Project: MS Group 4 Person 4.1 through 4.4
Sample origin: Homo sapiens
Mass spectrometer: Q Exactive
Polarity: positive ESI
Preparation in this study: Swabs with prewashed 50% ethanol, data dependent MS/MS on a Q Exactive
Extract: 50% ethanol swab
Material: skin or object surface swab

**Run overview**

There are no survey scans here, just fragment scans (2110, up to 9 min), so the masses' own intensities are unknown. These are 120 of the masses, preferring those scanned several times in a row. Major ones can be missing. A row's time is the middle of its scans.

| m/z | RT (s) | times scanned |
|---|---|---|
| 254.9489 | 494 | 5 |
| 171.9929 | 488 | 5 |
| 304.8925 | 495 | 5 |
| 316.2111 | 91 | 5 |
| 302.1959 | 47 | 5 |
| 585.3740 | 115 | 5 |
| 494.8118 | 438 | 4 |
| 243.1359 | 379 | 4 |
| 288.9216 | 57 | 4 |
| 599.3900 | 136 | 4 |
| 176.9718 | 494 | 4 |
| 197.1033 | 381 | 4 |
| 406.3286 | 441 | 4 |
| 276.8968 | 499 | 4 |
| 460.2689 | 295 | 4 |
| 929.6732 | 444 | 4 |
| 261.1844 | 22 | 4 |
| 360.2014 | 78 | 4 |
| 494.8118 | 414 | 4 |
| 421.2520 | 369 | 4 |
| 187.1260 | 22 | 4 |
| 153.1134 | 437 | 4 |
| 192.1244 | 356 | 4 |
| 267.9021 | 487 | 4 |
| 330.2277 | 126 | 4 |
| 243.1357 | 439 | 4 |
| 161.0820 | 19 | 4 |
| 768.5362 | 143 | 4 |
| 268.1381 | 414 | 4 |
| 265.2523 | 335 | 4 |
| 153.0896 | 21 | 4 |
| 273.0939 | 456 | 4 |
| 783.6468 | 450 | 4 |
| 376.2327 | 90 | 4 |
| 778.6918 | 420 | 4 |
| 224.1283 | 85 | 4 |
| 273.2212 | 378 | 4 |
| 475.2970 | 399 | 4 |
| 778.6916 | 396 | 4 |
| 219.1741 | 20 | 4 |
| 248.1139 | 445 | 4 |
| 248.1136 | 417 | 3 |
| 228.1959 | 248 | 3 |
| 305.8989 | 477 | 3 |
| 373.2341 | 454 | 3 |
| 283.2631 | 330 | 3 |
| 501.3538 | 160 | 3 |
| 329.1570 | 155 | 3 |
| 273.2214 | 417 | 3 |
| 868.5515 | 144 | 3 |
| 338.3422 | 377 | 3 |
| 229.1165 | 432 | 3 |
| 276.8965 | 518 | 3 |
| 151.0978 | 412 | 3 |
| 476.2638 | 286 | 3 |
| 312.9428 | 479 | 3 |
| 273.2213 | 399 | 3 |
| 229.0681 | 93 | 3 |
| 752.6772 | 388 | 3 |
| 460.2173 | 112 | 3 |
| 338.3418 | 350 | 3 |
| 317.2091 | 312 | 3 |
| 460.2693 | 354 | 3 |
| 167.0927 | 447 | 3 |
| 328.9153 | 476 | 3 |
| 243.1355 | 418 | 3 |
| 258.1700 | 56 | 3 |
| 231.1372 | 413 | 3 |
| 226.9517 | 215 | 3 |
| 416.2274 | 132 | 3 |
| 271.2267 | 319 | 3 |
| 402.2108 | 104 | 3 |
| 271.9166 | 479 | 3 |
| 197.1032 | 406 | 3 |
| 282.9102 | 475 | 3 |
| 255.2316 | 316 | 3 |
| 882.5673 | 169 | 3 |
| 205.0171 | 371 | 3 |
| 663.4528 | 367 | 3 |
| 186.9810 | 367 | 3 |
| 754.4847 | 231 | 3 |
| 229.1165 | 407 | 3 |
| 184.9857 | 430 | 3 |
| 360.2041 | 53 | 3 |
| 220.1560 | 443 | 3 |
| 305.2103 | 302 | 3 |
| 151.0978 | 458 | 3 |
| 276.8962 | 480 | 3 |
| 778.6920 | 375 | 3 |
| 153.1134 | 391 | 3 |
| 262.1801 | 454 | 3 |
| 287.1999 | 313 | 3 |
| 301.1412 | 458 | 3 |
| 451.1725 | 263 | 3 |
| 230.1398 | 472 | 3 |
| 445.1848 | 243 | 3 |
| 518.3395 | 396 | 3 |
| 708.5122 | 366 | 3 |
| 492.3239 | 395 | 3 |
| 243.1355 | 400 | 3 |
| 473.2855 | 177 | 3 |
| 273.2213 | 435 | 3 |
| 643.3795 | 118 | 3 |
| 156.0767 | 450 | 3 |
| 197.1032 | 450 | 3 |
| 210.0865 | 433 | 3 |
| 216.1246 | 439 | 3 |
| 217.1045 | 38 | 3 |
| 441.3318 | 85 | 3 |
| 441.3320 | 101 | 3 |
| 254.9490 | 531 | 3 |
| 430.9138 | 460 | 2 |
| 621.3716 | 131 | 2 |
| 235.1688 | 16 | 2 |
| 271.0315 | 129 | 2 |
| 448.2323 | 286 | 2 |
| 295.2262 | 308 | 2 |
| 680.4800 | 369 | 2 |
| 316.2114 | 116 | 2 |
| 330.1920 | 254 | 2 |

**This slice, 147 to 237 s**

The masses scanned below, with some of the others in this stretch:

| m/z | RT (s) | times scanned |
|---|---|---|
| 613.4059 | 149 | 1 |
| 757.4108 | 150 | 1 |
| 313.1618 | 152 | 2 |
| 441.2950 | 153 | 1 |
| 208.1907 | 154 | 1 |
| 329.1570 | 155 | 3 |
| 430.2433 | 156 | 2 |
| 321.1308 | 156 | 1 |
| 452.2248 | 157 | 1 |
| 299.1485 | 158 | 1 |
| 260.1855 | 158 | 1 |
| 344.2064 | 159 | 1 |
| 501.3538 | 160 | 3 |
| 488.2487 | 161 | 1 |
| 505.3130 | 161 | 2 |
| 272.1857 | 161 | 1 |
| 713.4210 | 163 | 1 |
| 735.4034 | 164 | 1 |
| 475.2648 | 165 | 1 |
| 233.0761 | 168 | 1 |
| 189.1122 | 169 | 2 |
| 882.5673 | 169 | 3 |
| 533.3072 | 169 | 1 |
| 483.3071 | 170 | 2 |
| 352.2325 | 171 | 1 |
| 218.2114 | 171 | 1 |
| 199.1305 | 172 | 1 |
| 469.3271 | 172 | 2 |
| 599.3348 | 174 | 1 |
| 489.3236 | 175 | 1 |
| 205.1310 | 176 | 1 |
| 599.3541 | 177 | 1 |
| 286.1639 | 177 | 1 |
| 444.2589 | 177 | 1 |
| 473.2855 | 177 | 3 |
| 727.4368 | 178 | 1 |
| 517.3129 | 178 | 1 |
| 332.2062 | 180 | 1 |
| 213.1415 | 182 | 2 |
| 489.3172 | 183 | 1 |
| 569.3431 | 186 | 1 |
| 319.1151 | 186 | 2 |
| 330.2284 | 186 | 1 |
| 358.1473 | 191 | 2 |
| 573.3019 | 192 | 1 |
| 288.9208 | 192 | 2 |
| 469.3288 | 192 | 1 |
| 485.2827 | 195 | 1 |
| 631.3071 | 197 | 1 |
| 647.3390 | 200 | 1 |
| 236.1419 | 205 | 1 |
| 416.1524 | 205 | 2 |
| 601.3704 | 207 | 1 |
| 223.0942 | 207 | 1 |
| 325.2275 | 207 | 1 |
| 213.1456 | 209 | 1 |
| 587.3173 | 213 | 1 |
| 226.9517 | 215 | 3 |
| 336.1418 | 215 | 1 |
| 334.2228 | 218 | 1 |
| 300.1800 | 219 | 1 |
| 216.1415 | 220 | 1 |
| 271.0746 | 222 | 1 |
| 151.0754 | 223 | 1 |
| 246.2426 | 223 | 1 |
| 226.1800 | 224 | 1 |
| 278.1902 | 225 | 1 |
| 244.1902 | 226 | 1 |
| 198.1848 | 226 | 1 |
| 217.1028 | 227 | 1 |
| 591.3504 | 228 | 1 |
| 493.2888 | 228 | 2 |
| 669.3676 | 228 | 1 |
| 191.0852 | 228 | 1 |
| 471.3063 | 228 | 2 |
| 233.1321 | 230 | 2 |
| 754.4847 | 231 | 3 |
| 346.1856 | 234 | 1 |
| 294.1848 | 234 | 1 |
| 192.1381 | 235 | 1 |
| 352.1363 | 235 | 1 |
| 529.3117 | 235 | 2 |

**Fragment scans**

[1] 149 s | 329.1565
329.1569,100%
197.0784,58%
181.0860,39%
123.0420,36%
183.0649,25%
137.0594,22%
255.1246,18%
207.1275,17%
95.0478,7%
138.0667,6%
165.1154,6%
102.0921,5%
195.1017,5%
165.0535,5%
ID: Likely formula C14H26O7 ([M+Na]+, ion C14H26NaO7+). This scan alone may not settle the call.
Fragment ions: 95.0478 = C4H8NaO+; 123.0420 = C5H8NaO2+; 137.0594 = C8H9O2+; 165.0535 = C7H10NaO3+; 195.1017 = C11H15O3+; 197.0784 = C8H14NaO4+; 329.1569 = C14H26NaO7+ precursor

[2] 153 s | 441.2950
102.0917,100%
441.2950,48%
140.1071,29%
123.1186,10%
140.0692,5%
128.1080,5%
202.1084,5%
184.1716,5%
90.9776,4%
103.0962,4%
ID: Low-mass fragments fit 102.0917 C5H12NO+. Candidate ion formulas, none certain: C23H41N2O6+, score 0.20. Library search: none.

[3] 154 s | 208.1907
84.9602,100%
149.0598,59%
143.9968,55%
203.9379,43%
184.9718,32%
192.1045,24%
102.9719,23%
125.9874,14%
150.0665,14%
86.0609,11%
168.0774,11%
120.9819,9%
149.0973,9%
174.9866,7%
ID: Ion formula probably C10H26NO3+. This spectrum alone may not be enough to confirm it. Some main peaks are unassigned, so the spectrum may be mixed.

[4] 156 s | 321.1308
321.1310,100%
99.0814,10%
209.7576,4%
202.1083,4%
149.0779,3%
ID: Ion formula probably C15H22NaO6+.

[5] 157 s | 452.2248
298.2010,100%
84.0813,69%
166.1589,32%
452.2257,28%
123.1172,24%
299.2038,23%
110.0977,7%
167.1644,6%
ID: Tentatively COC(=O)CCC(=O)OCCN1C(C)(C)CC(OC(=O)CCC(=O)OC)CC1(C)C (C21H35NO8, [M+Na]+).
Fragment ions: 84.0813 = C5H10N+; 110.0977 = C7H12N+; 123.1172 = C9H15+; 166.1589 = C11H20N+; 452.2257 = C21H35NNaO8+ precursor
Ranked candidates for C21H35NO8 [M+Na]+: COC(=O)CCC(=O)OCCN1C(C)(C)CC(OC(=O)CCC(=O)OC)CC1(C)C 52%; not listed 48%

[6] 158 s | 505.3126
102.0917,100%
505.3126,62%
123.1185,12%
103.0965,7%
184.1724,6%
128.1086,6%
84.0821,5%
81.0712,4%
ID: Ion formula probably C22H47O12+. The selected precursor is its M+2 isotope peak.

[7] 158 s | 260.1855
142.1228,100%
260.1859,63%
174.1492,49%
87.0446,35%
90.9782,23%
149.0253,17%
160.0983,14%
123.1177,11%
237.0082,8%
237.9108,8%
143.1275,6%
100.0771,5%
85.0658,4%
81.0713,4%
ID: Ion formula probably C13H26NO4+.
Fragment ions: 85.0658 = C5H9O+; 87.0446 = C4H7O2+; 123.1177 = C9H15+; 142.1228 = C8H16NO+; 174.1492 = C9H20NO2+ loss of C4H6O2; 260.1859 = C13H26NO4+ precursor

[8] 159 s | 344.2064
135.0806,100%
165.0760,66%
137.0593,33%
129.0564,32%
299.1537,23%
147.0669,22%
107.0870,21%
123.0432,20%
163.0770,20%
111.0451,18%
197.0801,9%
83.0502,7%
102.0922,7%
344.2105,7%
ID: Likely formula C17H26O6 ([M+NH4]+, ion C17H30NO6+). This scan alone may not settle the call.
Fragment ions: 83.0502 = C5H7O+; 111.0451 = C6H7O2+; 135.0806 = C9H11O+; 137.0593 = C8H9O2+; 165.0760 = C6H13O5+; 344.2105 = C17H30NO6+ precursor

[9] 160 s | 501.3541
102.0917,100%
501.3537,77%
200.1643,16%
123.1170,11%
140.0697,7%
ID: Low-mass fragments fit 123.1170 C9H15+, 102.0917 C5H12NO+. Candidate ion formulas, none certain: C26H49N2O7+, score 0.13. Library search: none.

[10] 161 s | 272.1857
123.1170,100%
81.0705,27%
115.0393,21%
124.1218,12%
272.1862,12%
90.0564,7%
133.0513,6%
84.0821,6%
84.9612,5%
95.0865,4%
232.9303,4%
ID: Ion formula probably C14H26NO4+. This ion alone may not settle the call.
Fragment ions: 81.0705 = C6H9+; 95.0865 = C7H11+; 115.0393 = C5H7O3+; 123.1170 = C9H15+; 272.1862 = C14H26NO4+ precursor

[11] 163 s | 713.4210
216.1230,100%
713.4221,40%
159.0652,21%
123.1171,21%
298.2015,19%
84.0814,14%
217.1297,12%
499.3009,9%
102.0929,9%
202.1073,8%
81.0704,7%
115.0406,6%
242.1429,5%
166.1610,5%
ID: Ion formula probably C36H61N2O12+.
Fragment ions: 81.0704 = C6H9+; 84.0814 = C5H10N+; 123.1171 = C9H15+; 159.0652 = C7H11O4+; 202.1073 = C9H16NO4+; 216.1230 = C10H18NO4+; 298.2015 = C16H28NO4+; 499.3009 = C25H43N2O8+; 713.4221 = C36H61N2O12+ precursor

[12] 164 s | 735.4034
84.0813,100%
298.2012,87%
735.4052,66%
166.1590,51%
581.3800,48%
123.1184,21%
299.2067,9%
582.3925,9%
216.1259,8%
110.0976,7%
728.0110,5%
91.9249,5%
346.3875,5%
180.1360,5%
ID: Low-mass fragments fit 166.1590 C11H20N+, 84.0813 C5H10N+. Often a marker: 84.0813 (lysine or pipecolate immonium); isomers are possible. Formula: undetermined. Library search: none.

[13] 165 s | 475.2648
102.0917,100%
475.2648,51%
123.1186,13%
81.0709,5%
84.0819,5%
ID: Low-mass fragments fit 102.0917 C5H12NO+. Candidate ion formulas, none certain: C22H39N2O9+, score 0.09. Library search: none.

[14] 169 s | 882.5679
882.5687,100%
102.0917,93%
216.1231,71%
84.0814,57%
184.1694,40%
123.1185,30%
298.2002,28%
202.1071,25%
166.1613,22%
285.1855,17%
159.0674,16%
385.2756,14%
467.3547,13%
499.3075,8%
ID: Low-mass fragments fit 102.0917 C5H12NO+, 84.0814 C5H10N+. Often a marker: 84.0814 (lysine or pipecolate immonium); isomers are possible. Formula: undetermined. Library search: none.

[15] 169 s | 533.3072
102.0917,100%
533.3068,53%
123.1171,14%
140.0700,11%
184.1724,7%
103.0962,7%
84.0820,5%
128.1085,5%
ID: Low-mass fragments fit 123.1171 C9H15+, 102.0917 C5H12NO+. Formula: undetermined. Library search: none.

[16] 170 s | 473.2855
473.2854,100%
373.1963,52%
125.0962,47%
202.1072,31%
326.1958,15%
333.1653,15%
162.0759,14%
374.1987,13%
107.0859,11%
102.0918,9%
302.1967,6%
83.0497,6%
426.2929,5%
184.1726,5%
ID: Low-mass fragments fit 107.0859 C8H11+, 102.0918 C5H12NO+, 83.0497 C5H7O+. Candidate ion formulas, none certain: C23H41N2O8+, score 0.41. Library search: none.

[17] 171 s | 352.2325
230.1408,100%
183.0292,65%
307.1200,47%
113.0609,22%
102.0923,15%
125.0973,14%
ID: The ion is C16H34NO7+. This scan alone may not settle the call. Some main peaks are unassigned, so the spectrum may be mixed.

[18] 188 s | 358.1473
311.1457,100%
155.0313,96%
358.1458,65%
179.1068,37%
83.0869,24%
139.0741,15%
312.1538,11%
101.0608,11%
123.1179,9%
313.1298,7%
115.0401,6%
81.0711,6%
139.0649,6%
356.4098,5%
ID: Low-mass fragments fit 123.1179 C9H15+. Candidate ion formulas, none certain: C14H25NNaO8+, score 0.38. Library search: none.

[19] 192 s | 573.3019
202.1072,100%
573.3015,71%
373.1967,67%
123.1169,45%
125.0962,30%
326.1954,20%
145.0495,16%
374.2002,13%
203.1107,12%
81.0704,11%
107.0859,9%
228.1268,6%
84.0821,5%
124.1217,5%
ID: Low-mass fragments fit 123.1169 C9H15+, 107.0859 C8H11+, 81.0704 C6H9+. Formula: undetermined. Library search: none.

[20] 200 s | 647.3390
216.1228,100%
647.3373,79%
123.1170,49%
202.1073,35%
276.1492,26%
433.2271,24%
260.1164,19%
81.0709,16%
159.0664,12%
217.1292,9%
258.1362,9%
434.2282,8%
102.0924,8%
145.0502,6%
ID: Low-mass fragments fit 123.1170 C9H15+, 102.0924 C5H12NO+. Formula: undetermined. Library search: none.

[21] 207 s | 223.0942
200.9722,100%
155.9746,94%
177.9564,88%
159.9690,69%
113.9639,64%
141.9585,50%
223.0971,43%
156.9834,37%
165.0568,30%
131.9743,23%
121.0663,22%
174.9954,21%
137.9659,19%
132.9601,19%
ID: Ion formula probably C10H16NaO4+. This scan alone may not settle the call. Some main peaks are unassigned, so the spectrum may be mixed.

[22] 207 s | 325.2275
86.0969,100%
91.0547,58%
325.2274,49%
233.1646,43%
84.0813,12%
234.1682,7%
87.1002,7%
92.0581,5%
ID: The ion is C21H29N2O+. Likely class: Carboxylic acids and derivatives.
Fragment ions: 84.0813 = C5H10N+; 86.0969 = C5H12N+; 91.0547 = C7H7+; 233.1646 = C14H21N2O+ loss of C7H8; 325.2274 = C21H29N2O+ precursor

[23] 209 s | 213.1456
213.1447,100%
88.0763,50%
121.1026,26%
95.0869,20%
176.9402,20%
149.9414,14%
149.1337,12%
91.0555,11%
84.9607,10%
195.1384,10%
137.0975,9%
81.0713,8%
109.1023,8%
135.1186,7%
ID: Formula: undetermined. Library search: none.

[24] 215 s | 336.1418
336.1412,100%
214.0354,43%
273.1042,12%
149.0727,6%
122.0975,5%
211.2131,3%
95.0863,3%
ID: Low-mass fragments fit 122.0975 C8H12N+, 95.0863 C7H11+. Formula: undetermined. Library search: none.

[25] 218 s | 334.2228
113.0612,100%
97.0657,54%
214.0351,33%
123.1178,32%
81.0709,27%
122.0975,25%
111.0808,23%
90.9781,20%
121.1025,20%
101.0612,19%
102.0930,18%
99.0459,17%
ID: Ion formula probably C16H32NO6+. This spectrum alone may not be enough to confirm it.

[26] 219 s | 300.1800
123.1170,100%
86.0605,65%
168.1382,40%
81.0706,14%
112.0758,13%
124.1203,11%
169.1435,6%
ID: The ion is C15H26NO5+.
Fragment ions: 81.0706 = C6H9+; 86.0605 = C4H8NO+; 112.0758 = C6H10NO+; 123.1170 = C9H15+; 168.1382 = C10H18NO+

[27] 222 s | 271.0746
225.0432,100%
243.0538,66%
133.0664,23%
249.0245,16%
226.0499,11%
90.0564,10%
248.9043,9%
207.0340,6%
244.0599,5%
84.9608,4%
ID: Reads as siloxane background ion.

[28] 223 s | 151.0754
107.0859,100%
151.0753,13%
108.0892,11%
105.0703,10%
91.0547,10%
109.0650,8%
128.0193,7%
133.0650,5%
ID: Likely formula C9H10O2 ([M+H]+, ion C9H11O2+). Likely class: Benzene and substituted derivatives.
Fragment ions: 91.0547 = C7H7+ loss of C2H4O2; 105.0703 = C8H9+ loss of CH2O2; 107.0859 = C8H11+ loss of CO2; 109.0650 = C7H9O+ loss of C2H2O; 133.0650 = C9H9O+ loss of H2O; 151.0753 = C9H11O2+ precursor
Ranked candidates for C9H10O2 [M+H]+: 3,4-Dimethylbenzoic acid, Cc1ccc(C(=O)O)cc1C 23%; Hydrocinnamic acid, O=C(O)CCc1ccccc1 9%; 3,5-dimethylbenzoic acid, Cc1cc(C)cc(C(=O)O)c1 8%; 2,3-dimethylbenzoic acid, Cc1cccc(C(=O)O)c1C 7%; 2,4-dimethylbenzoic acid, Cc1ccc(C(=O)O)c(C)c1 5%; not listed 48%

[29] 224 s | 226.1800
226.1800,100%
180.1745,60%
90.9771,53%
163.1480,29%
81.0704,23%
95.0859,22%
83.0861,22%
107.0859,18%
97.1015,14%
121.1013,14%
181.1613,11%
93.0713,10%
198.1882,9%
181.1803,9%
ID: The ion is C13H24NO2+.
Fragment ions: 81.0704 = C6H9+; 83.0861 = C6H11+; 95.0859 = C7H11+; 97.1015 = C7H13+; 107.0859 = C8H11+; 121.1013 = C9H13+; 163.1480 = C12H19+ loss of CH5NO2; 180.1745 = C12H22N+ loss of CH2O2; 226.1800 = C13H24NO2+ precursor
Ranked candidates: 13-amino-13-oxotridecanoic acid, NC(=O)CCCCCCCCCCCC(=O)O as [M+H-H2O]+ (in silico) 9%; azacyclotetradecane-2,14-dione, O=C1CCCCCCCCCCCC(=O)N1 as [M+H]+ 3%; 12-(methylamino)-12-oxododecanoic acid, CNC(=O)CCCCCCCCCCC(=O)O as [M+H-H2O]+ 3%; not listed 85%

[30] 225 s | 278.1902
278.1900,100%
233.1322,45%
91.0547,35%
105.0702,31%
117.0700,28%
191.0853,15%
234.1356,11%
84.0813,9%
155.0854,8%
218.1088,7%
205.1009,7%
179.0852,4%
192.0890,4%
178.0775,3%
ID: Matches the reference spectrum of Amitriptyline. Formula C20H23N, ion [M+H]+, structure CN(C)CCC=C1c2ccccc2CCc2ccccc21.
Fragment ions: 84.0813 = C5H10N+; 91.0547 = C7H7+ benzyl/tropylium; 105.0702 = C8H9+; 117.0700 = C9H9+; 155.0854 = C12H11+; 179.0852 = C14H11+ loss of C6H13N; 191.0853 = C15H11+ loss of C5H13N; 205.1009 = C16H13+ from *C=C1c2ccccc2CCc2ccccc21; 218.1088 = C17H14+•; 233.1322 = C18H17+ loss of C2H7N; 278.1900 = C20H24N+ precursor

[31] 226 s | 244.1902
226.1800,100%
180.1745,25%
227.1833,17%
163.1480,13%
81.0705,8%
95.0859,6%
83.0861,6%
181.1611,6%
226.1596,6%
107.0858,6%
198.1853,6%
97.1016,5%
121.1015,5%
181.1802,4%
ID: Likely formula C13H25NO3 ([M+H]+, ion C13H26NO3+).
Fragment ions: 81.0705 = C6H9+; 83.0861 = C6H11+; 95.0859 = C7H11+; 97.1016 = C7H13+; 107.0858 = C8H11+; 121.1015 = C9H13+; 163.1480 = C12H19+; 180.1745 = C12H22N+ loss of CH2O2 + H2O; 198.1853 = C12H24NO+ loss of CH2O2; 226.1800 = C13H24NO2+ loss of H2O
Ranked candidates for C13H25NO3 [M+H]+: 13-amino-13-oxotridecanoic acid, NC(=O)CCCCCCCCCCCC(=O)O (in silico) 21%; not listed 79%

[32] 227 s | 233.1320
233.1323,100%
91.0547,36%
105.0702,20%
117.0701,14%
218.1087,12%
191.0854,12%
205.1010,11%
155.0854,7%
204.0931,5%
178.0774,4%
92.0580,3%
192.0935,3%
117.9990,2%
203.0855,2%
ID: The ion is C18H17+.
Fragment ions: 91.0547 = C7H7+; 105.0702 = C8H9+; 117.0701 = C9H9+; 155.0854 = C12H11+ loss of C6H6; 178.0774 = C14H10+•; 191.0854 = C15H11+ loss of C3H6; 203.0855 = C16H11+ loss of C2H6; 204.0931 = C16H12+•; 205.1010 = C16H13+ loss of C2H4; 218.1087 = C17H14+•; 233.1323 = C18H17+ precursor
Ranked candidates: C=CC=C1c2ccccc2CCc2ccccc21 as [M+H]+ 11%; OCCC=C1c2ccccc2CCc2ccccc21 as [M+H-H2O]+ 3%; not listed 86%

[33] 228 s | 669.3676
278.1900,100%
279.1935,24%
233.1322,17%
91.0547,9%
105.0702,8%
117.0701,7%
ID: The ion is C42H50N2NaO4+.
Fragment ions: 91.0547 = C7H7+; 105.0702 = C8H9+; 117.0701 = C9H9+; 233.1322 = C18H17+; 278.1900 = C20H24N+
Ranked candidates for C21H25NO2 [2M+Na]+: CN(C)CCCC1(OC=O)c2ccccc2CCc2ccccc21 (in silico) 15%; not listed 85%

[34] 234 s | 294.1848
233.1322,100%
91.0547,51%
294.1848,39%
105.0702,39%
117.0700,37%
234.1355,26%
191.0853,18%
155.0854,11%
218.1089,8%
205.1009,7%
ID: The ion is C20H24NO+. Likely class: Dibenzocycloheptenes.
Fragment ions: 91.0547 = C7H7+; 105.0702 = C8H9+; 117.0700 = C9H9+; 155.0854 = C12H11+; 191.0853 = C15H11+; 205.1009 = C16H13+ loss of C4H11NO; 233.1322 = C18H17+ loss of C2H7NO; 294.1848 = C20H24NO+ precursor

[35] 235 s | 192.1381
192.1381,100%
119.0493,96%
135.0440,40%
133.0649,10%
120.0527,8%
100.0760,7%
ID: The ion is C12H18NO+. Likely class: Benzene and substituted derivatives.
Fragment ions: 100.0760 = C5H10NO+ loss of C7H8; 119.0493 = C8H7O+ loss of C4H11N; 133.0649 = C9H9O+ loss of C3H9N; 192.1381 = C12H18NO+ precursor

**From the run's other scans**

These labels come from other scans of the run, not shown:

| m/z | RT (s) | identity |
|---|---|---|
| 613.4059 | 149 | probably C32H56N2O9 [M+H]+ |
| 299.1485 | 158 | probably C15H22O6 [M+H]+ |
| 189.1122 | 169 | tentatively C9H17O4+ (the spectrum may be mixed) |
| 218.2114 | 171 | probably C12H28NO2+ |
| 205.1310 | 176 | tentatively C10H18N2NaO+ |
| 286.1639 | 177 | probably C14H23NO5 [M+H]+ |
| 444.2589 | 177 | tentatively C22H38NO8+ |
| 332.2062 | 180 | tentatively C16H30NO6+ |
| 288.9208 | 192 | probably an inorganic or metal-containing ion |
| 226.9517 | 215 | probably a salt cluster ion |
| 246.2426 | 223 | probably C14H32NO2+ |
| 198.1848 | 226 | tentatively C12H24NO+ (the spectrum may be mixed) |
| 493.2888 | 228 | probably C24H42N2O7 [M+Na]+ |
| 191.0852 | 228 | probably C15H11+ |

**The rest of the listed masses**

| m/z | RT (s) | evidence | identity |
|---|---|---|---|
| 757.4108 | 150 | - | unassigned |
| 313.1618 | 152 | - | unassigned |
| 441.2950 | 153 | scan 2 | unassigned |
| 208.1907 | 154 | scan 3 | tentatively C10H26NO3+ (the spectrum may be mixed) |
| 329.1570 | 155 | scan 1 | probably C14H26O7 [M+Na]+ |
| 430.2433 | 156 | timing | probably [M+H]+ of the molecule that gives 452.2248 (C21H35NO8), usually a lab contaminant |
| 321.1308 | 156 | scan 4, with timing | probably [M+Na]+ of the molecule that gives 299.1485 (C15H22O6) |
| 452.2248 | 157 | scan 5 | tentatively COC(=O)CCC(=O)OCCN1C(C)(C)CC(OC(=O)CCC(=O)OC)CC1(C)C, C21H35NO8 [M+Na]+, usually a lab contaminant |
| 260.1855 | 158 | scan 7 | tentatively C13H26NO4+ |
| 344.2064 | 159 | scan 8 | probably C17H26O6 [M+NH4]+ |
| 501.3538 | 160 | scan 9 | unassigned |
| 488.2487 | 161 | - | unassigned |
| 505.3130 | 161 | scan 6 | perhaps an isotope peak of C22H47O12+ |
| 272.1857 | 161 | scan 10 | tentatively C14H26NO4+ |
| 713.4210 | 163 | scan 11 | tentatively C36H61N2O12+ |
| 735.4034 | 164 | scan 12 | unassigned |
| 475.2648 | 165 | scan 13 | unassigned |
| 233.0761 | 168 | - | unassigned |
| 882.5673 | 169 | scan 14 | unassigned |
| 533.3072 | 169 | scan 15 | unassigned |
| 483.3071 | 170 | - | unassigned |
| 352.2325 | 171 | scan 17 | probably C16H34NO7+ (the spectrum may be mixed) |
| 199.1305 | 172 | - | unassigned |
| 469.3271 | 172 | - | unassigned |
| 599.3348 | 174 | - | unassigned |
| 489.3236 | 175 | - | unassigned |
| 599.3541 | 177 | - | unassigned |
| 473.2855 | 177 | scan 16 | unassigned |
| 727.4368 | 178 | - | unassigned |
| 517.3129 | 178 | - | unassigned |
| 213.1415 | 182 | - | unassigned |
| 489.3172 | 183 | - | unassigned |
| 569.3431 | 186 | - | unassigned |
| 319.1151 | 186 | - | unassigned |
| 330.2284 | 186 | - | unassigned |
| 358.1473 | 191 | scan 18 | unassigned |
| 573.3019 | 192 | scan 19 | unassigned |
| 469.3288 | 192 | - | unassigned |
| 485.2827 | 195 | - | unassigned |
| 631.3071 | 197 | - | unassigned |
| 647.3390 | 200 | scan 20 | unassigned |
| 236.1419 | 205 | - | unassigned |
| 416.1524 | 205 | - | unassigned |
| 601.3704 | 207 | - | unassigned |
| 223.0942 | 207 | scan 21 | tentatively C10H16NaO4+ (the spectrum may be mixed) |
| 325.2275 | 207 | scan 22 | C21H29N2O+ |
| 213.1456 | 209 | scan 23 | unassigned |
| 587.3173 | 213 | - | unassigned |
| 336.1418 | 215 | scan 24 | unassigned |
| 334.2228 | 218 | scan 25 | tentatively C16H32NO6+ |
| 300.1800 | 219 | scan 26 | C15H26NO5+ |
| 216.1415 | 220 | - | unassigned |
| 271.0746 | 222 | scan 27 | probably a siloxane background ion |
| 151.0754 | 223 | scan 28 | probably C9H10O2 [M+H]+ |
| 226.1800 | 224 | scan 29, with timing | probably [M+H-H2O]+ of the molecule that gives 244.1902 (C13H25NO3) |
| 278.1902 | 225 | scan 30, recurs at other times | putatively Amitriptyline, C20H23N [M+H]+ (perhaps background, or a peak's tail) |
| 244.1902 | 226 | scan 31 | probably C13H25NO3 [M+H]+ |
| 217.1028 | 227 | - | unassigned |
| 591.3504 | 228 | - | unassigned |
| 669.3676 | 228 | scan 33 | C42H50N2NaO4+ |
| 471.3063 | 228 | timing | probably [M+H]+ of the molecule that gives 493.2888 (C24H42N2O7) |
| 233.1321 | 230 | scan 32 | C18H17+ |
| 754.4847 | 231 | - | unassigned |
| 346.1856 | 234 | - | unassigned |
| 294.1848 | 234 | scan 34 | C20H24NO+ |
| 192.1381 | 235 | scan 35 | C12H18NO+ |
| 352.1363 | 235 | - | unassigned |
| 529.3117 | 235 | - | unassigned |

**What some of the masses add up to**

- At 157 s, 2 masses probably come from one molecule, tentatively COC(=O)CCC(=O)OCCN1C(C)(C)CC(OC(=O)CCC(=O)OC)CC1(C)C (C21H35NO8), usually a lab contaminant: 452.2248 [M+Na]+ and 430.2433 [M+H]+.
- At 158 s, 2 masses probably come from one molecule, C15H22O6: 299.1485 [M+H]+ and 321.1308 [M+Na]+.
- At 226 s, 2 masses probably come from one molecule, C13H25NO3: 244.1902 [M+H]+ and 226.1800 [M+H-H2O]+.
- At 228 s, 2 masses probably come from one molecule, C24H42N2O7: 493.2888 [M+Na]+ and 471.3063 [M+H]+.